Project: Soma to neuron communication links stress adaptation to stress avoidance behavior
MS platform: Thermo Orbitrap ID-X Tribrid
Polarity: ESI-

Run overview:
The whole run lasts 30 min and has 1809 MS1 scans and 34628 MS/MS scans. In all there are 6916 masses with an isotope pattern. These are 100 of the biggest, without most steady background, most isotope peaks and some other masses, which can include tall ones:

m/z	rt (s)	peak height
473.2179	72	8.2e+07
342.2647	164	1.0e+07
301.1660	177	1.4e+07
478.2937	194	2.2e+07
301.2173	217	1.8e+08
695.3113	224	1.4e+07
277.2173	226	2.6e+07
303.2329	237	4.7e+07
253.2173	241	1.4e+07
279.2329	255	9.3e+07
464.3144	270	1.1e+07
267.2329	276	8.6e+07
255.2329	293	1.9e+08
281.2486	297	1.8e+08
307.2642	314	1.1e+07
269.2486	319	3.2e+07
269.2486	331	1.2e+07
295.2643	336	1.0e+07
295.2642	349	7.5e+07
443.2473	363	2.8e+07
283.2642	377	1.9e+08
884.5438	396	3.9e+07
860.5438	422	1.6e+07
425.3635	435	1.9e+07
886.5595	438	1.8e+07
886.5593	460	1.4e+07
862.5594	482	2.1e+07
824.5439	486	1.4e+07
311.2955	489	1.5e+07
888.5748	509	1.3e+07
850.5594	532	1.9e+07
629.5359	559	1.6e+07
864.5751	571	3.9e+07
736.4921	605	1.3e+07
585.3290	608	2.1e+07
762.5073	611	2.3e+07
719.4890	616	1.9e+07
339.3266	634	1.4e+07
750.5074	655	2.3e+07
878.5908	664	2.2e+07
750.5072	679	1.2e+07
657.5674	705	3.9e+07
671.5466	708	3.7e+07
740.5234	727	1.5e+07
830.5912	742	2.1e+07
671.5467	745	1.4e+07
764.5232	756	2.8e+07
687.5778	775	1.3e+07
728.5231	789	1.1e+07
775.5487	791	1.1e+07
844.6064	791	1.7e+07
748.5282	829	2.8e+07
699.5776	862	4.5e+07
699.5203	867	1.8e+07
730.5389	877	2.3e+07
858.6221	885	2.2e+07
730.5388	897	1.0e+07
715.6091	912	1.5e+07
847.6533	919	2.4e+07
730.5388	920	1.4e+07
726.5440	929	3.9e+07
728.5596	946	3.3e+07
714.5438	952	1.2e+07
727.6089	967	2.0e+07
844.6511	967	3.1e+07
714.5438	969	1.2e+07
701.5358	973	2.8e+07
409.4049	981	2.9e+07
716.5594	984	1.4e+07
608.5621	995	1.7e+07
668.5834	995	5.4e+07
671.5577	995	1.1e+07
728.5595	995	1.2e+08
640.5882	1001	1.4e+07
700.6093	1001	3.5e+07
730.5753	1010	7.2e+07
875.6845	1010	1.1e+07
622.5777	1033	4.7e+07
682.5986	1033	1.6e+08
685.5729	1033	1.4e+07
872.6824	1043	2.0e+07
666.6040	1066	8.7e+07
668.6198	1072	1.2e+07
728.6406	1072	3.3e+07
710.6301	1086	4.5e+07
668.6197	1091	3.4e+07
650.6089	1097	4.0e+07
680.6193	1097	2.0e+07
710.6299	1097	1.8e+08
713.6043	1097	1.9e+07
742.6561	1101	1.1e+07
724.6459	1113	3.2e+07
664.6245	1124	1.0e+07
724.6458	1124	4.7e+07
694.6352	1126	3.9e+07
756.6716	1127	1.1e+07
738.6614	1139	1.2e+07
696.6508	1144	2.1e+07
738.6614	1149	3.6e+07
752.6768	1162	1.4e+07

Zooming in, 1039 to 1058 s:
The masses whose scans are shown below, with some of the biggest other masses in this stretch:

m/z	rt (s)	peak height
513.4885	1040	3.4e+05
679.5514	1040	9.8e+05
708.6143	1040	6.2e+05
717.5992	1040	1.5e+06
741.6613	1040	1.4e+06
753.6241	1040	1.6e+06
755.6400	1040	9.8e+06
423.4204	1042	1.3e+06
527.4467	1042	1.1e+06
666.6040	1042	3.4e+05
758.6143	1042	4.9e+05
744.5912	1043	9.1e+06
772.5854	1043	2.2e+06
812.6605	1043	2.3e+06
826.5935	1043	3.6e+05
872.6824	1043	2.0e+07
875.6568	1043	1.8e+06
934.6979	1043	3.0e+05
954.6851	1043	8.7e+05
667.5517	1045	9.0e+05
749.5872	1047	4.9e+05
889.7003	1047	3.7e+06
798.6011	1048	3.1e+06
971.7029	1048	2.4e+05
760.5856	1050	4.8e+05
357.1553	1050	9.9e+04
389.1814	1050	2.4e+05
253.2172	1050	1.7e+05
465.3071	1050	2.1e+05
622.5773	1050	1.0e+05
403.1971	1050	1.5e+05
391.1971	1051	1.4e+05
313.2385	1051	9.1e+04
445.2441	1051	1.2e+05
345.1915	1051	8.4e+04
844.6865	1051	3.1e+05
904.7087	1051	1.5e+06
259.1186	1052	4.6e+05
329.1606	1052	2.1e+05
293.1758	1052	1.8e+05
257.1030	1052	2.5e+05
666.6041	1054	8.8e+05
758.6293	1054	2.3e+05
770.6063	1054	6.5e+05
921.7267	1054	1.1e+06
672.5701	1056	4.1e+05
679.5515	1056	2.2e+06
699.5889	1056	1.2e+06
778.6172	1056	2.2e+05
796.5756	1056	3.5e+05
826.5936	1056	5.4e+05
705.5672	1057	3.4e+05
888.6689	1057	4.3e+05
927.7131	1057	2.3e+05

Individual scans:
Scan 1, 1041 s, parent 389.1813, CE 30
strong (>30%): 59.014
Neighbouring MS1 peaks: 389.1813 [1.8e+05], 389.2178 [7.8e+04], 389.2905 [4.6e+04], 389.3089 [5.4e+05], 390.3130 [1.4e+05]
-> Best ion formula, uncertain: C18H29O9-. The spectrum may be mixed.
Annotated peaks:
- 59.014 C2H3O2-

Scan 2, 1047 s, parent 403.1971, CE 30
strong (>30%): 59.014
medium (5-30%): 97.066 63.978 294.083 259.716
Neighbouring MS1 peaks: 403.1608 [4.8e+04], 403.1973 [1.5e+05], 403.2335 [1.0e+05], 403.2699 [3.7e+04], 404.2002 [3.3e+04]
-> Best ion formula, uncertain: C19H31O9-. The spectrum may be mixed.
Annotated peaks:
- 97.066 C6H9O-
- 59.014 C2H3O2-

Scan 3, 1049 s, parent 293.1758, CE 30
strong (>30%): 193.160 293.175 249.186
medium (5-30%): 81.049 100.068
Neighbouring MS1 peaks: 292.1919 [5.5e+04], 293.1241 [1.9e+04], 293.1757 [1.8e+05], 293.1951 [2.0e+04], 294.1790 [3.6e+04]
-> Likely formula C17H26O4 ([M-H]-, ion C17H25O4-).
Candidates for C17H26O4 [M-H]-, with the chance of each:
- CC(C(=O)O)C(=O)OC1(C(C)C)C2CC3CC(C2)CC1C3: 9%
- CC(C(=O)O)C(=O)OC1(C(C)C)CC2CC1C1CCCC21: 4%
- other: 87%
Annotated peaks:
- 293.175 C17H25O4- (precursor)
- 249.186 C16H25O2-
- 193.160 C13H21O-

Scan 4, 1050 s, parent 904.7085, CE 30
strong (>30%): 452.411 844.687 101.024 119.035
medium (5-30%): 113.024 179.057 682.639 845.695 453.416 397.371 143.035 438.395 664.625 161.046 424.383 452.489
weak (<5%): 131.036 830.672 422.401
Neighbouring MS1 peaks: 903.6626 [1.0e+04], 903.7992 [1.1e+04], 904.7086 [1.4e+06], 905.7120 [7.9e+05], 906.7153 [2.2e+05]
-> Likely formula C48H95NO10 ([M+CH3COO]-, ion C50H98NO12-).
Annotated peaks:
- 844.687 C48H94NO10-
- 830.672 C47H92NO10-
- 664.625 C42H82NO4-
- 452.411 C28H54NO3-
- 438.395 C27H52NO3-
- 422.401 C27H52NO2-
- 179.057 C6H11O6-
- 161.046 C6H9O5-
- 143.035 C6H7O4-
- 131.036 C5H7O4-
- 119.035 C4H7O4-
- 113.024 C5H5O3-
- 101.024 C4H5O3-

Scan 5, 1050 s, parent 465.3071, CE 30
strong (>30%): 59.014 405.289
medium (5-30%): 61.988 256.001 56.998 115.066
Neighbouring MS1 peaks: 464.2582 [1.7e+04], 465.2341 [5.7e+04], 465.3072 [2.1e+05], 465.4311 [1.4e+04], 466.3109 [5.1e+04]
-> Unknown.

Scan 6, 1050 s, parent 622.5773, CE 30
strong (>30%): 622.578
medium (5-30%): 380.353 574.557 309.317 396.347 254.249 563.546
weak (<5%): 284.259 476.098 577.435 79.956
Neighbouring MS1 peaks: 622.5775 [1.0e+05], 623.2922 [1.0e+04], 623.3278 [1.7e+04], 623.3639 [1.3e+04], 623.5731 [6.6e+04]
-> The ion is C39H76NO4-.
Annotated peaks:
- 622.578 C39H76NO4- (precursor)
- 574.557 C38H72NO2-
- 396.347 C24H46NO3-
- 380.353 C24H46NO2-
- 309.317 C21H41O-
- 284.259 C17H34NO2-
- 254.249 C16H32NO-

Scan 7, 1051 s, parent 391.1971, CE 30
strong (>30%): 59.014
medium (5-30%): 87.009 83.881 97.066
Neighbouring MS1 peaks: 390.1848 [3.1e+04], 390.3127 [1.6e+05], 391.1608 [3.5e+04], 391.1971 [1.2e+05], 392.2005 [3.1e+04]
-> The ion is C18H31O9-.
Annotated peaks:
- 97.066 C6H9O-
- 87.009 C3H3O3-
- 59.014 C2H3O2-

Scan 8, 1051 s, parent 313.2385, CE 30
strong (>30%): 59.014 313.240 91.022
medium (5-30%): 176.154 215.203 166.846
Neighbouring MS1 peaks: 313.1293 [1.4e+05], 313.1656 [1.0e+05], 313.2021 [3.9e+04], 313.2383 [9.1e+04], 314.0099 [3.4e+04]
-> The ion is C18H33O4-.
Annotated peaks:
- 313.240 C18H33O4- (precursor)
- 59.014 C2H3O2-

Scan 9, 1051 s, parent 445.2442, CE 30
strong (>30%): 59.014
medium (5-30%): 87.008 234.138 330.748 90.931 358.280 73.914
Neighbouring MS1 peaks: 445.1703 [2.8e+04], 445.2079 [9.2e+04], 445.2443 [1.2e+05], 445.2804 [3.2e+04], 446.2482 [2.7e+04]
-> Best ion formula, uncertain: C22H37O9-. This scan alone may not settle the call. The spectrum may be mixed.
Annotated peaks:
- 87.008 C3H3O3-
- 59.014 C2H3O2-

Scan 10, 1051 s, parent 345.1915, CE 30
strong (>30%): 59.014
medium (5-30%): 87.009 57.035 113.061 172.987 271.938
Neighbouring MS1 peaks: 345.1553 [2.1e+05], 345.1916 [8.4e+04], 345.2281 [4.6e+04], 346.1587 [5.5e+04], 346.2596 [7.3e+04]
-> The ion is C17H29O7-.
Annotated peaks:
- 113.061 C6H9O2-
- 87.009 C3H3O3-
- 59.014 C2H3O2-
- 57.035 C3H5O-

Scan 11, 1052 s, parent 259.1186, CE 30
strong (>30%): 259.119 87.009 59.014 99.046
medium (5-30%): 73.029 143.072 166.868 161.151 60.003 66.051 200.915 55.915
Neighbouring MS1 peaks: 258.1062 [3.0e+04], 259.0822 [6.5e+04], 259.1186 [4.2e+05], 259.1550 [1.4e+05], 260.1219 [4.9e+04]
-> The ion is C12H19O6-.
Annotated peaks:
- 259.119 C12H19O6- (precursor)
- 143.072 C7H11O3-
- 99.046 C5H7O2-
- 87.009 C3H3O3-
- 73.029 C3H5O2-
- 59.014 C2H3O2-

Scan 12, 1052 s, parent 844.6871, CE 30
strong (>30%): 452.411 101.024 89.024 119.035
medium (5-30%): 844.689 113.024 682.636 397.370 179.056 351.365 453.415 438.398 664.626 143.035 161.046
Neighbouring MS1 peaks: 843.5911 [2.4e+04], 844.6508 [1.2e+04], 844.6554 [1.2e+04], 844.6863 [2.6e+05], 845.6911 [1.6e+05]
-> Appears at about the same time as scan 4, and the two masses fit one molecule, C48H95NO10, as [M+CH3COO]- there and [M-H]- here. The ion is then C48H94NO10-.
Annotated peaks:
- 844.689 C48H94NO10- (precursor)
- 682.636 C42H84NO5-
- 664.626 C42H82NO4-
- 452.411 C28H54NO3-
- 397.370 C25H49O3-
- 179.056 C6H11O6-
- 161.046 C6H9O5-
- 143.035 C6H7O4-
- 119.035 C4H7O4-
- 113.024 C5H5O3-
- 101.024 C4H5O3-
- 89.024 C3H5O3-

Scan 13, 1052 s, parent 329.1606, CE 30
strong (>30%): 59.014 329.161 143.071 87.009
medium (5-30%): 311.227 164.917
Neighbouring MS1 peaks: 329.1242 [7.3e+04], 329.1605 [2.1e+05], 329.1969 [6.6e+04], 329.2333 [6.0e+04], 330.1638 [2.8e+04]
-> The ion is C16H25O7-. This scan alone may not settle the call. The spectrum may be mixed.
Annotated peaks:
- 329.161 C16H25O7- (precursor)
- 143.071 C7H11O3-
- 87.009 C3H3O3-
- 59.014 C2H3O2-

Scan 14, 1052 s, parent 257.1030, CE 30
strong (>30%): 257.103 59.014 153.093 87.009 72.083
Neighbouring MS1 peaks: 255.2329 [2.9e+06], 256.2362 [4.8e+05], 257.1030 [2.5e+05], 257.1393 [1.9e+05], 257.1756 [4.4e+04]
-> The ion is C12H17O6-.
Annotated peaks:
- 257.103 C12H17O6- (precursor)
- 153.093 C9H13O2-
- 87.009 C3H3O3-
- 59.014 C2H3O2-

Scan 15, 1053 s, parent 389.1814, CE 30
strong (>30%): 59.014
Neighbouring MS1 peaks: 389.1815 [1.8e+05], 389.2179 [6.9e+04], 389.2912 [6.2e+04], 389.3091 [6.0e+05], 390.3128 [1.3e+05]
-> The ion is C18H29O9-.
Annotated peaks:
- 59.014 C2H3O2-

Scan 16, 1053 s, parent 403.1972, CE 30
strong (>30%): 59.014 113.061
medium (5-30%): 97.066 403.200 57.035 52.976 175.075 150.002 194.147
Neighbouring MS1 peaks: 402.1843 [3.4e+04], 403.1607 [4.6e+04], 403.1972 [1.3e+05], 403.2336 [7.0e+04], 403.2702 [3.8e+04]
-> The ion is C19H31O9-.
Annotated peaks:
- 403.200 C19H31O9- (precursor)
- 113.061 C6H9O2-
- 97.066 C6H9O-
- 59.014 C2H3O2-
- 57.035 C3H5O-

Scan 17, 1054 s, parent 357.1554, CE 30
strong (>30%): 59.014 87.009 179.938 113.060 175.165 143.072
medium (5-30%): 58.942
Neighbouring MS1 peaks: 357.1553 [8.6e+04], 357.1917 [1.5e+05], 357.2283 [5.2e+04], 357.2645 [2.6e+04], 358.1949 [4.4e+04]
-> The ion is C17H25O8-.
Annotated peaks:
- 143.072 C7H11O3-
- 113.060 C6H9O2-
- 87.009 C3H3O3-
- 59.014 C2H3O2-

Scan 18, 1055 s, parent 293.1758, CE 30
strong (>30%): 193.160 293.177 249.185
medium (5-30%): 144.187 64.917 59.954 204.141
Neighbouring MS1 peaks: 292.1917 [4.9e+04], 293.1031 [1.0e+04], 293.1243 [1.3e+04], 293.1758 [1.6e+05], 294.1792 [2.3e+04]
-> The ion is C17H25O4-.
Annotated peaks:
- 293.177 C17H25O4- (precursor)
- 249.185 C16H25O2-
- 193.160 C13H21O-

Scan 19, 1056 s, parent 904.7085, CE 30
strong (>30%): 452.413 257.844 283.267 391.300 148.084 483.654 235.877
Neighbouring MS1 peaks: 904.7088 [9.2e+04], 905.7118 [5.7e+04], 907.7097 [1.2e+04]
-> Best ion formula, uncertain: C50H98NO12-. Much of the strong signal is not assigned to this ion.

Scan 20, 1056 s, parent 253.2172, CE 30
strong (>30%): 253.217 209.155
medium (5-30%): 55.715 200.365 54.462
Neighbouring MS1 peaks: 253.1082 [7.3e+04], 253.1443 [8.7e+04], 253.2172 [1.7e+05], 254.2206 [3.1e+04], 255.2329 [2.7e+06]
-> The ion is C16H29O2-. This scan alone may not settle the call. The spectrum may be mixed.
Annotated peaks:
- 253.217 C16H29O2- (precursor)
- 209.155 C13H21O2-

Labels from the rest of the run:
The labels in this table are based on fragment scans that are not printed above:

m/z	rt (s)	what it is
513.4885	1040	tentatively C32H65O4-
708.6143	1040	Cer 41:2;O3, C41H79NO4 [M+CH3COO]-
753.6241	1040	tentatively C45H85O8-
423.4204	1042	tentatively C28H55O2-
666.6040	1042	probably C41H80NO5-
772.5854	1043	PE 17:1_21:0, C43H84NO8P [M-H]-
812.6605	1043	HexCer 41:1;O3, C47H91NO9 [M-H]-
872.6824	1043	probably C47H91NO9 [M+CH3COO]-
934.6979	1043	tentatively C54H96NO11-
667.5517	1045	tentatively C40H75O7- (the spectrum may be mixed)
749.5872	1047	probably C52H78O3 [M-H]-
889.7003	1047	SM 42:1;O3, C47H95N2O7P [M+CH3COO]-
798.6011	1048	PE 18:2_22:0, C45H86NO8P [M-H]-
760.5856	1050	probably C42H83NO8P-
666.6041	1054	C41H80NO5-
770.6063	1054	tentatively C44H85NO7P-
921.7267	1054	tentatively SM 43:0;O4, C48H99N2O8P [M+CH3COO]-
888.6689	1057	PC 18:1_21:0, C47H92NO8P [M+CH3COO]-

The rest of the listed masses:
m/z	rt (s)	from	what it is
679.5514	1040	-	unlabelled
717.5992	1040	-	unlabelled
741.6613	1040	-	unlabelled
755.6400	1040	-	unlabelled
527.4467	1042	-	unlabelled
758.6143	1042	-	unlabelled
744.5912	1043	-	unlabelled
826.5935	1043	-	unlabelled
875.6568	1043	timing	probably [M+NO3]- of the molecule that gives 812.6605 (HexCer 41:1;O3)
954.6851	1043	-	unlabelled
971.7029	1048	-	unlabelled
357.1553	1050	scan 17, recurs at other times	C17H25O8- (perhaps background, or a peak's tail)
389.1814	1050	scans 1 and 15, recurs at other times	tentatively C18H29O9- (the spectrum may be mixed) (perhaps background, or a peak's tail)
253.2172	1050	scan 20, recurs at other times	probably C16H29O2- (the spectrum may be mixed) (perhaps background, or a peak's tail)
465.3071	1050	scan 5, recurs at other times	unlabelled (perhaps background, or a peak's tail)
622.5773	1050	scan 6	C39H76NO4-
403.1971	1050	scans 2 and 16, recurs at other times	tentatively C19H31O9- (the spectrum may be mixed) (perhaps background, or a peak's tail)
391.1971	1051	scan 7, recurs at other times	C18H31O9- (perhaps background, or a peak's tail)
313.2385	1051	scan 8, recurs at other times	C18H33O4- (perhaps background, or a peak's tail)
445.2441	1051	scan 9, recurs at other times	tentatively C22H37O9- (the spectrum may be mixed) (perhaps background, or a peak's tail)
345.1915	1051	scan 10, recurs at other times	C17H29O7- (perhaps background, or a peak's tail)
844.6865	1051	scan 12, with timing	probably [M-H]- of the molecule that gives 904.7087 (C48H95NO10)
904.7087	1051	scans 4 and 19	probably C48H95NO10 [M+CH3COO]-
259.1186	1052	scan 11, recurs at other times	C12H19O6- (perhaps background, or a peak's tail)
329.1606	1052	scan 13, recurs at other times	probably C16H25O7- (the spectrum may be mixed) (perhaps background, or a peak's tail)
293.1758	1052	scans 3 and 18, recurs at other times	probably C17H26O4 [M-H]- (perhaps background, or a peak's tail)
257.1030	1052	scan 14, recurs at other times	C12H17O6- (perhaps background, or a peak's tail)
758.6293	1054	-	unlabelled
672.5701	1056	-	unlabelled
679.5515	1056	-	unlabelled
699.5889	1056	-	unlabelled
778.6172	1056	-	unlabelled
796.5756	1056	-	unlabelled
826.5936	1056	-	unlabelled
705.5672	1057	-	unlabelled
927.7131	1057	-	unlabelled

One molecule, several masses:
- At 1043 s, 2 masses probably come from one molecule, HexCer 41:1;O3 (C47H91NO9): 812.6605 [M-H]- and 875.6568 [M+NO3]-.
- At 1051 s, 2 masses probably come from one molecule, C48H95NO10: 904.7087 [M+CH3COO]- and 844.6865 [M-H]-.